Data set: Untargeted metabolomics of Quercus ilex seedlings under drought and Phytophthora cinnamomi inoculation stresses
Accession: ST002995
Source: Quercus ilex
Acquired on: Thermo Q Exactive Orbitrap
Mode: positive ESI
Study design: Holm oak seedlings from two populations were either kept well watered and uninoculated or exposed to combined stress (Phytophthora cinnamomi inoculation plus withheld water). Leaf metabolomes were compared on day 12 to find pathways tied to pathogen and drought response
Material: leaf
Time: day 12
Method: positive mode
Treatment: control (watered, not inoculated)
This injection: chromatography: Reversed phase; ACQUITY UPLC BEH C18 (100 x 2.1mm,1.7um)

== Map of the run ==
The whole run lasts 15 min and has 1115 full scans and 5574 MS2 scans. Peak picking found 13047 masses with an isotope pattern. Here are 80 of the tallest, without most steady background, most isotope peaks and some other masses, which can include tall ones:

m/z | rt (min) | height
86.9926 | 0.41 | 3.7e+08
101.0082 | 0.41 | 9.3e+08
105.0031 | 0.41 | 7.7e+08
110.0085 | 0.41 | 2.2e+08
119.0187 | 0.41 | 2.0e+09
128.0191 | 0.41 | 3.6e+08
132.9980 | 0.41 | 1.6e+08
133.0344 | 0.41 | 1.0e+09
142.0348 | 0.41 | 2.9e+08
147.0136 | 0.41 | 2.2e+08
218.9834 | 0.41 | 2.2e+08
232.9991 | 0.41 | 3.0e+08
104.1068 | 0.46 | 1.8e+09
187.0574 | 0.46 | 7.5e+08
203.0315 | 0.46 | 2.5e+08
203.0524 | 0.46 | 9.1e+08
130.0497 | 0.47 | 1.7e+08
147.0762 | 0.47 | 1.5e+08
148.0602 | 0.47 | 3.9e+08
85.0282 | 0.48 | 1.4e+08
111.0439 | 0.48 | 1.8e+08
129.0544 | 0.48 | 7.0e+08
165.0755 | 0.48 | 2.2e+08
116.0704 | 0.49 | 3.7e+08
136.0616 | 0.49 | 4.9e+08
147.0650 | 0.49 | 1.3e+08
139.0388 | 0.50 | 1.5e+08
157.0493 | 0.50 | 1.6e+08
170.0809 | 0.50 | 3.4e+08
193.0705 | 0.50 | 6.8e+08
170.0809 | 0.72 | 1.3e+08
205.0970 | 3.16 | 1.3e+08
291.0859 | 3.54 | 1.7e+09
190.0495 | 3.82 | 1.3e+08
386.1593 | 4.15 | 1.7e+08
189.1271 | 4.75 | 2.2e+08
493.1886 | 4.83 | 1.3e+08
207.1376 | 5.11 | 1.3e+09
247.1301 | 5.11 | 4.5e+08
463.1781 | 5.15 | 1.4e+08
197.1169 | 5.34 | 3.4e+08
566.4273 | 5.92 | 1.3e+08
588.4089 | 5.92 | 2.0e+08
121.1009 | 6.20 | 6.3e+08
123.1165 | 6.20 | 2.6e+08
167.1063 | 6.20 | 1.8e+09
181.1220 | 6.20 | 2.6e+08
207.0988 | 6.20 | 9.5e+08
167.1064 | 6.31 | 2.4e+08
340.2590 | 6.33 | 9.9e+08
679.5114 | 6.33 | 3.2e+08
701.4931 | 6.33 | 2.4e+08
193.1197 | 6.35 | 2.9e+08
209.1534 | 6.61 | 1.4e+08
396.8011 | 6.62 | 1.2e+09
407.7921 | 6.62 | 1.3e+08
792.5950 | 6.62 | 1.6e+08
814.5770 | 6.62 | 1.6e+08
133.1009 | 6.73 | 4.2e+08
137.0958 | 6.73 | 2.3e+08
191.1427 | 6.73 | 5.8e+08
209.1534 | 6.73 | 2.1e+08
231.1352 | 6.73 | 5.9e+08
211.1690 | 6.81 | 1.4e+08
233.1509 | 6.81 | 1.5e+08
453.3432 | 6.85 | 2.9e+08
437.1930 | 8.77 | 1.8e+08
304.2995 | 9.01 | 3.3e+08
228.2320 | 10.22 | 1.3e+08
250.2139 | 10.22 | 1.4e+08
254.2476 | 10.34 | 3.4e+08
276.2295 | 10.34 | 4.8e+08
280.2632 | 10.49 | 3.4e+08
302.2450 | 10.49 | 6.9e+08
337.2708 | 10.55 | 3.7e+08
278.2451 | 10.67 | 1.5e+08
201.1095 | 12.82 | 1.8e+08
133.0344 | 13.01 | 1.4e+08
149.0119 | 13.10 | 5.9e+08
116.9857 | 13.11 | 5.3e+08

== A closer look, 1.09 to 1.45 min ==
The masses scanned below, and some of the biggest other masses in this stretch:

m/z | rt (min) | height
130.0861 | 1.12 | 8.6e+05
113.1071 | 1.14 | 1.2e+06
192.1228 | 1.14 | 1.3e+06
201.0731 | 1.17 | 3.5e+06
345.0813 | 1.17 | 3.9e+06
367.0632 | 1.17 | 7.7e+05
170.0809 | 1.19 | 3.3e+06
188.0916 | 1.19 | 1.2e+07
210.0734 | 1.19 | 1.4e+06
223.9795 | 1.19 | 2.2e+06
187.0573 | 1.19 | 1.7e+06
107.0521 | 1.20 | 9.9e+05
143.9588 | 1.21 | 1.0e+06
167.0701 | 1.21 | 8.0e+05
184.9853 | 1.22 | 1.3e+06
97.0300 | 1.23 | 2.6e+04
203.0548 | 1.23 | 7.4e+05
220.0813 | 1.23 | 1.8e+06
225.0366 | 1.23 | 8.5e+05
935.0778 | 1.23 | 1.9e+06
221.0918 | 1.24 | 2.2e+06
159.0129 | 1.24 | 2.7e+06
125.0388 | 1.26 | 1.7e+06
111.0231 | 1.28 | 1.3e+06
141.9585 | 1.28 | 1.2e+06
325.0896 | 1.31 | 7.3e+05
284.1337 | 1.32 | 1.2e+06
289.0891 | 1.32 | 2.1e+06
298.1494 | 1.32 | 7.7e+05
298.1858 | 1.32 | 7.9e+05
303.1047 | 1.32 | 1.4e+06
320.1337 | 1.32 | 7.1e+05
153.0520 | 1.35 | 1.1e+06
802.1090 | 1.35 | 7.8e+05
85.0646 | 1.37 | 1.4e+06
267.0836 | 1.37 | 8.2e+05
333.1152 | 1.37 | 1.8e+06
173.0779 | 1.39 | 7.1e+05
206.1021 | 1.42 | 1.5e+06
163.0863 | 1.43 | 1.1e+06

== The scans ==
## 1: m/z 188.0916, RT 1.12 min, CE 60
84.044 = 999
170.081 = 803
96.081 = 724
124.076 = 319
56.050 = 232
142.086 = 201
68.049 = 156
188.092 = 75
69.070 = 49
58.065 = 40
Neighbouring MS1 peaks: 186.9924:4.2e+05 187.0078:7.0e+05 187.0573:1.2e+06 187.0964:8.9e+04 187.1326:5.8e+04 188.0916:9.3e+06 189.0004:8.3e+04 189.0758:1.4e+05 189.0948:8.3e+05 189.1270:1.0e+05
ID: Likely formula C8H13NO4 ([M+H]+, ion C8H14NO4+).
Candidates for C8H13NO4 [M+H]+, with the chance of each: 2-(cyclopropylamino)pentanedioic acid, O=C(O)CCC(NC1CC1)C(=O)O (0.12); 2-(prop-2-enylamino)pentanedioic acid, C=CCNC(CCC(=O)O)C(=O)O (0.08); 1-(2-hydroxypropyl)-5-oxopyrrolidine-2-carboxylic acid, CC(O)CN1C(=O)CCC1C(=O)O (0.05); other (0.75)
Peak formulas, by exact mass: 56.050 C3H6N+; 58.065 C3H8N+; 68.049 C4H6N+; 69.070 C5H9+; 84.044 C4H6NO+; 96.081 C6H10N+ (C2H4O4 lost); 124.076 C7H10NO+ (CH2O2 + H2O lost); 142.086 C7H12NO2+ (CH2O2 lost); 170.081 C8H12NO3+ (H2O lost); 188.092 precursor

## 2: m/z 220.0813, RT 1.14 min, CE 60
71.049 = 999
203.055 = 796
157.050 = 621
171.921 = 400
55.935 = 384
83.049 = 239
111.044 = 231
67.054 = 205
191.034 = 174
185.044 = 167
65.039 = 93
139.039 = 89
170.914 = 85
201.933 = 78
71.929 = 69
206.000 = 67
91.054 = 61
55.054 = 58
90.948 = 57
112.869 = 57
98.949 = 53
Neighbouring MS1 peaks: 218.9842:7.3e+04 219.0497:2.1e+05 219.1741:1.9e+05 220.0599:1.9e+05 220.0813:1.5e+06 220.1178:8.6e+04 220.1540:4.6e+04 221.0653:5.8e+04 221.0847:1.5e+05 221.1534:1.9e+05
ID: Likely formula C8H10O6 ([M+NH4]+, ion C8H14NO6+).
Peak formulas, by exact mass: 55.054 C4H7+; 65.039 C5H5+; 67.054 C5H7+; 71.049 C4H7O+; 83.049 C5H7O+; 91.054 C7H7+; 111.044 C6H7O2+; 139.039 C7H7O3+; 157.050 C7H9O4+ (CH5NO2 lost); 185.044 C8H9O5+ (H2O + NH3 lost); 203.055 C8H11O6+ (NH3 lost)

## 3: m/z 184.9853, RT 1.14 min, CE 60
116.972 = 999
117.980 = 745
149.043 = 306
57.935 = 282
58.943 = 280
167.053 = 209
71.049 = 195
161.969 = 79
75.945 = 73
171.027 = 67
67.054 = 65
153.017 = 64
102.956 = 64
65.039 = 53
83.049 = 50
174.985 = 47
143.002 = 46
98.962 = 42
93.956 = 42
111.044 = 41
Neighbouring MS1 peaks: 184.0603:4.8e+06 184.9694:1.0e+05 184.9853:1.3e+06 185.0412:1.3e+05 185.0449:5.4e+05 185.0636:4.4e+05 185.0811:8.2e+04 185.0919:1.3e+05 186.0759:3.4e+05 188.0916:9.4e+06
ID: Likely inorganic or metal-containing ion. This scan alone may not settle the call. The spectrum may be mixed.

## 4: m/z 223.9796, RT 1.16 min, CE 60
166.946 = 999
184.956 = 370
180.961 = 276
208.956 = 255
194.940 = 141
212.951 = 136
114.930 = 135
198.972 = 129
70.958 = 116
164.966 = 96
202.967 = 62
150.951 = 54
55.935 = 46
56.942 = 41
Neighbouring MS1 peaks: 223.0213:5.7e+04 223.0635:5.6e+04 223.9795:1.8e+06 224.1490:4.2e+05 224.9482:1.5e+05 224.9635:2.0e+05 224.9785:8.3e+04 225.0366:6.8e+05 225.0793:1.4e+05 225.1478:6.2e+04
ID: Likely inorganic or metal-containing ion.

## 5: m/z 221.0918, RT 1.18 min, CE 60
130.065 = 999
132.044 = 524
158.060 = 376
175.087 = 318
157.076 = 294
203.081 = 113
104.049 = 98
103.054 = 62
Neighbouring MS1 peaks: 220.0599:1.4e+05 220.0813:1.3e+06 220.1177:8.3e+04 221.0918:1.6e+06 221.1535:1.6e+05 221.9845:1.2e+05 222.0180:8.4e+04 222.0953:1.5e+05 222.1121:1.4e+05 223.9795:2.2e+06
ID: Likely formula C11H12N2O3 ([M+H]+, ion C11H13N2O3+). Class: Indoles and derivatives.
Candidates for C11H12N2O3 [M+H]+, with the chance of each: Oxindolylalanine, NC(CC1C(=O)Nc2ccccc21)C(=O)O (0.39); 2-amino-3-(3-hydroxyindol-3-yl)propanoic acid, NC(CC1(O)C=Nc2ccccc21)C(=O)O (0.05); 2-(3-amino-2-oxo-3,4-dihydro-1H-quinolin-4-yl)acetic acid, NC1C(=O)Nc2ccccc2C1CC(=O)O (0.04); NC1CC2(O)C(O)c3ccccc3N2C1=O (in silico) (0.03); other (0.49)
Peak formulas, by exact mass: 103.054 C8H7+; 104.049 C7H6N+; 130.065 C9H8N+ (C2H5NO3 lost); 132.044 C8H6NO+ (C3H7NO2 lost); 157.076 C10H9N2+ (CH2O2 + H2O lost); 158.060 C10H8NO+ (CH5NO2 lost); 175.087 C10H11N2O+ (CH2O2 lost); 203.081 C11H11N2O2+ (H2O lost)

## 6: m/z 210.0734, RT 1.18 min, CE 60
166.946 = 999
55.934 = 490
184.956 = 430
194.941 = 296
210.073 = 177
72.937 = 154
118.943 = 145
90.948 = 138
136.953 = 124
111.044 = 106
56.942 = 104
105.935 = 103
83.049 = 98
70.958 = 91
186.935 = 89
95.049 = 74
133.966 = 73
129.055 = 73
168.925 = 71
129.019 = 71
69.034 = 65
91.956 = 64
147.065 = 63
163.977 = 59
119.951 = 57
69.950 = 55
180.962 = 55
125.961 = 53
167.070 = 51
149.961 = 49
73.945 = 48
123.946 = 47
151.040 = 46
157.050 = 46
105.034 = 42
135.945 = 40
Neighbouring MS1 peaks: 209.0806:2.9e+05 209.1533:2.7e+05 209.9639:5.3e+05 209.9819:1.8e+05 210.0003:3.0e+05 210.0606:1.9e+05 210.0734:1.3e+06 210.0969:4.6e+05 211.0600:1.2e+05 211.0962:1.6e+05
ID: Appears at about the same time as scan 1, and together they fit one molecule, C8H13NO4, as [M+H]+ there and [M+Na]+ here. So this ion is probably C8H13NNaO4+.

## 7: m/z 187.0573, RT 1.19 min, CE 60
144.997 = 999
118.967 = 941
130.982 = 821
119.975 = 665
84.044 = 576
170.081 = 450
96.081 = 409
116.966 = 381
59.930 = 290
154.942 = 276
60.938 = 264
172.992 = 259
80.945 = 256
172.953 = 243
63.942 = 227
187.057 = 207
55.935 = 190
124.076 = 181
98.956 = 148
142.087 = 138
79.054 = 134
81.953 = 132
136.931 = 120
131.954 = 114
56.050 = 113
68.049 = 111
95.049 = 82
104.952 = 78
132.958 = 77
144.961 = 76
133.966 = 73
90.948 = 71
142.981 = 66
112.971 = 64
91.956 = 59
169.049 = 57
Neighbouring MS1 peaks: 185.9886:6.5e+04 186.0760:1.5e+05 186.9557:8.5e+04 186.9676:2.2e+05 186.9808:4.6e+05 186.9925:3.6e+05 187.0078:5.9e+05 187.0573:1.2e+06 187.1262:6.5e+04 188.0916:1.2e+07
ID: Ion formula C6H12NaO5+; adduct and structure open. Another ion of the same compound would help confirm this. Some main peaks are unassigned, so the spectrum may be mixed. The spectrum may be mixed.

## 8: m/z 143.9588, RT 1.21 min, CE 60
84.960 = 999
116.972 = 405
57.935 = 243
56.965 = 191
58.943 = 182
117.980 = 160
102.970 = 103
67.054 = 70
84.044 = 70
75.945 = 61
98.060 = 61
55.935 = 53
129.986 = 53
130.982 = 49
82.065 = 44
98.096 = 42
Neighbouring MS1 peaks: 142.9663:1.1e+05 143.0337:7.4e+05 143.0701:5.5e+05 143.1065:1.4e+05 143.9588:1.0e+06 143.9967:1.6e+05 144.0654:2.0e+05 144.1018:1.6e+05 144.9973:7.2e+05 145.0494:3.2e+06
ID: Likely inorganic or metal-containing ion.

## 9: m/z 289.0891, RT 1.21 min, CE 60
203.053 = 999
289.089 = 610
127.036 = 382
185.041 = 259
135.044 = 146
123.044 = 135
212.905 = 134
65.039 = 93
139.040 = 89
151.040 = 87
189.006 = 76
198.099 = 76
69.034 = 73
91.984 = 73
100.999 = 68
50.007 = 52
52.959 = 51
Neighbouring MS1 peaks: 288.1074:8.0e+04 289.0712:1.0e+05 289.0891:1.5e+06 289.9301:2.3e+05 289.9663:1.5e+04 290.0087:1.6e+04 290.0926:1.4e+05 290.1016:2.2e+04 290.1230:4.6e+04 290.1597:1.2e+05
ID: Likely formula C10H18O8 ([M+Na]+, ion C10H18NaO8+).
Candidates for C10H18O8 [M+Na]+, with the chance of each: CC(C)(OC1OC(CO)C(O)C(O)C1O)C(=O)O (0.46); other (0.54)
Peak formulas, by exact mass: 65.039 C5H5+; 69.034 C4H5O+; 123.044 C7H7O2+; 127.036 C4H8NaO3+; 135.044 C8H7O2+; 139.040 C7H7O3+; 151.040 C8H7O3+; 185.041 C6H10NaO5+; 203.053 C6H12NaO6+ (C4H6O2 lost); 289.089 precursor

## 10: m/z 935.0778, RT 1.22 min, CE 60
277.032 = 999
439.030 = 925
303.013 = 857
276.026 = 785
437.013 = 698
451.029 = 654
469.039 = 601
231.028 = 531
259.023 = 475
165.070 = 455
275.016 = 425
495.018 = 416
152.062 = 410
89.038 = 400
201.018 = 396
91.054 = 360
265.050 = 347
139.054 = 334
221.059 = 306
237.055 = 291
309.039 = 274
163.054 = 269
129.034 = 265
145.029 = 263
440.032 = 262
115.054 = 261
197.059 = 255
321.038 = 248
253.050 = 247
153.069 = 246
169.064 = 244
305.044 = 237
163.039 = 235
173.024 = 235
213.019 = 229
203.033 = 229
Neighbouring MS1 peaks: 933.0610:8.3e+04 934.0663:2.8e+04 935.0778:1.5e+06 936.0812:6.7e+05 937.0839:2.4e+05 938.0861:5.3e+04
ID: Ion formula C41H27O26+; adduct and structure open.
Peak formulas, by exact mass: 89.038 C7H5+; 91.054 C7H7+; 115.054 C9H7+; 129.034 C9H5O+; 139.054 C11H7+; 145.029 C9H5O2+; 152.062 C12H8+•; 153.069 C12H9+; 163.039 C9H7O3+; 163.054 C13H7+; 165.070 C13H9+; 169.064 C12H9O+; 197.059 C13H9O2+; 203.033 C11H7O4+; 221.059 C15H9O2+; 231.028 C12H7O5+; 237.055 C15H9O3+; 253.050 C15H9O4+; 259.023 C13H7O6+; 265.050 C16H9O4+; 276.026 C13H8O7+•; 309.039 C17H9O6+; 439.030 C21H11O11+; 469.039 C22H13O12+

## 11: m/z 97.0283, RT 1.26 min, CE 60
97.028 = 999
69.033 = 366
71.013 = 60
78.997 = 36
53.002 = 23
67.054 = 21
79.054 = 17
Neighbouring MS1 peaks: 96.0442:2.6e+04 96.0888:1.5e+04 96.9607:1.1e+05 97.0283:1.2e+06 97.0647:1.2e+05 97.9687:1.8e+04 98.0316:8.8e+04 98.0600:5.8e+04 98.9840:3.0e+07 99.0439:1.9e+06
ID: Ion formula C5H5O2+; adduct and structure open.
Peak formulas, by exact mass: 53.002 C3HO+ (C2H4O lost); 69.033 C4H5O+ (CO lost); 71.013 C3H3O2+ (C2H2 lost); 97.028 precursor

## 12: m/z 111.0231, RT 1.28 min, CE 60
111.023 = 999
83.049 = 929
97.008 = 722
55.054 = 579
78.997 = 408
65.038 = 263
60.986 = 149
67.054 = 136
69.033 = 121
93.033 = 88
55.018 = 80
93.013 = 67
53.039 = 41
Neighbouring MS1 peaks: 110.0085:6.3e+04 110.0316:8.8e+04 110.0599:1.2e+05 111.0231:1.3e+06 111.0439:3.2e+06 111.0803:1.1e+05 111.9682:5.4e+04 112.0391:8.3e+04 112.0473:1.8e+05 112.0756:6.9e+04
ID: Mass differences fit CH4O to 78.997. No formula scored well. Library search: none. The spectrum may be mixed.

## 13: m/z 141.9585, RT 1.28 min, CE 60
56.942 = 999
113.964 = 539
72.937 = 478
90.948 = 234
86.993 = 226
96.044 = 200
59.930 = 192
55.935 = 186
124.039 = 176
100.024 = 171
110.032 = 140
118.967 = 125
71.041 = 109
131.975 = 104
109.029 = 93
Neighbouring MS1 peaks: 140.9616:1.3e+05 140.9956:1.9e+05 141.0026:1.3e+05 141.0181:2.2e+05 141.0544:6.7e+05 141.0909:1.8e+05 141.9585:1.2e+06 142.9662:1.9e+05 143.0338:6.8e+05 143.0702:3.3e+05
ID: Likely inorganic or metal-containing ion.

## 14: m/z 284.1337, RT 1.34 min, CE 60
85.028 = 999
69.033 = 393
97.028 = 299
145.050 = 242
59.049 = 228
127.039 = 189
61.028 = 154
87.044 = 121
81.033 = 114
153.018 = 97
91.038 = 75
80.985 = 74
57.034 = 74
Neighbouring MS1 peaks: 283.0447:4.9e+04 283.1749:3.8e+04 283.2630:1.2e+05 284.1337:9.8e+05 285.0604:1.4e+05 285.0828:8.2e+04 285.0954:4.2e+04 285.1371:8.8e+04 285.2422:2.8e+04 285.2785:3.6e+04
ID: Comes out with scan 9, and together they fit one molecule, C10H18O8, as [M+Na]+ there and [M+NH4]+ here. So this ion is probably C10H22NO8+.
Peak formulas, by exact mass: 57.034 C3H5O+; 59.049 C3H7O+; 61.028 C2H5O2+; 69.033 C4H5O+; 81.033 C5H5O+; 85.028 C4H5O2+; 87.044 C4H7O2+; 91.038 C3H7O3+; 97.028 C5H5O2+; 127.039 C6H7O3+; 145.050 C6H9O4+; 153.018 C7H5O4+

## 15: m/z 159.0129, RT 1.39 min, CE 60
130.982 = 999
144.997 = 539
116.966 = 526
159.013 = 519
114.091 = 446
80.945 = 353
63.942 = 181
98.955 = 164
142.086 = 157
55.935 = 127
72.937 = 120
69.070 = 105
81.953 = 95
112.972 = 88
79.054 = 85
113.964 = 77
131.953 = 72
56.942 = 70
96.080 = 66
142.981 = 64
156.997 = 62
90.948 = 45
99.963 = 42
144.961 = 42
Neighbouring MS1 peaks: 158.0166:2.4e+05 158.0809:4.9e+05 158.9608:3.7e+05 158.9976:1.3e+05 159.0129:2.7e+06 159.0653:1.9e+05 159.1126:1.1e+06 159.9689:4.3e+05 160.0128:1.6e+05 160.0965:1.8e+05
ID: Likely inorganic or metal-containing ion.

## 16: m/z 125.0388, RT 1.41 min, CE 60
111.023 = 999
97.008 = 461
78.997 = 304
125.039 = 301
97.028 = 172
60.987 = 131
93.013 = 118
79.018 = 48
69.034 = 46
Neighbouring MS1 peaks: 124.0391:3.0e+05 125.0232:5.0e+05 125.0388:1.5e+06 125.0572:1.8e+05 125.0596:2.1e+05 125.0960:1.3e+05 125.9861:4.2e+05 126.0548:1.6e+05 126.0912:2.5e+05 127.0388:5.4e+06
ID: Probably not a sample metabolite as such: aluminium adduct ion, AlC2H10O4+.

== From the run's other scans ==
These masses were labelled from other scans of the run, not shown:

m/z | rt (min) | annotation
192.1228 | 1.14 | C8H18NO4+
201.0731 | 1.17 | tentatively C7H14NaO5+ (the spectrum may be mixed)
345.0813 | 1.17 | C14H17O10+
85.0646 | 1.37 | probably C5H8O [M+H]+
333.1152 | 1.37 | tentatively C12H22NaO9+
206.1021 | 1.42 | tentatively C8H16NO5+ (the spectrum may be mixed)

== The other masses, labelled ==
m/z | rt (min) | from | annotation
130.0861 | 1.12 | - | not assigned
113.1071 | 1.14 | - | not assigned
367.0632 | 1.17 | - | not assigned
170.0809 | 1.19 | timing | probably [M+H-H2O]+ of the molecule that gives 188.0916 (C8H13NO4)
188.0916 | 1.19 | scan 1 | probably C8H13NO4 [M+H]+
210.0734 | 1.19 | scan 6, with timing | probably [M+Na]+ of the molecule that gives 188.0916 (C8H13NO4)
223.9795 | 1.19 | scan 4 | probably an inorganic or metal-containing ion
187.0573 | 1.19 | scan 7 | probably C6H12NaO5+ (the spectrum may be mixed)
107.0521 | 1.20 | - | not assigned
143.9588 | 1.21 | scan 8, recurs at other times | probably an inorganic or metal-containing ion (perhaps background, or a peak's tail)
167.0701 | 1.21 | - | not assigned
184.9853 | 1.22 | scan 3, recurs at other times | probably an inorganic or metal-containing ion (perhaps background, or a peak's tail)
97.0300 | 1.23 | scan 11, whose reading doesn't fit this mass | not assigned
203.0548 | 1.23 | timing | probably [M+H]+ of the molecule that gives 220.0813 (C8H10O6)
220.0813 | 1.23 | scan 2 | probably C8H10O6 [M+NH4]+
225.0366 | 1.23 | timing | probably [M+Na]+ of the molecule that gives 220.0813 (C8H10O6)
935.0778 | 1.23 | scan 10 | C41H27O26+
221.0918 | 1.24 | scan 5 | probably C11H12N2O3 [M+H]+
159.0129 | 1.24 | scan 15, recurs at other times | probably an inorganic or metal-containing ion (perhaps background, or a peak's tail)
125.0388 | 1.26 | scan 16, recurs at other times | probably an aluminium adduct ion (perhaps background, or a peak's tail)
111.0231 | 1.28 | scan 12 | not assigned
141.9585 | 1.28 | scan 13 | probably an inorganic or metal-containing ion
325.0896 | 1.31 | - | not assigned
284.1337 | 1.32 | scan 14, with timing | probably [M+NH4]+ of the molecule that gives 289.0891 (C10H18O8)
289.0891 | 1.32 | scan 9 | probably C10H18O8 [M+Na]+
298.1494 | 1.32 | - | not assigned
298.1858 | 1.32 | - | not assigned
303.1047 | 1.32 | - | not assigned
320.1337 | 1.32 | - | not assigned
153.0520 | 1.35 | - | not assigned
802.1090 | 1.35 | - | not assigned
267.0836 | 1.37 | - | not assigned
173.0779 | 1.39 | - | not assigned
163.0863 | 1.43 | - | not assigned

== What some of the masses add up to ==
- At 1.19 min, 3 masses probably come from one molecule, C8H13NO4: 188.0916 [M+H]+, 210.0734 [M+Na]+ and 170.0809 [M+H-H2O]+.
- At 1.23 min, 3 masses probably come from one molecule, C8H10O6: 220.0813 [M+NH4]+, 203.0548 [M+H]+ and 225.0366 [M+Na]+.
- At 1.32 min, 2 masses probably come from one molecule, C10H18O8: 289.0891 [M+Na]+ and 284.1337 [M+NH4]+.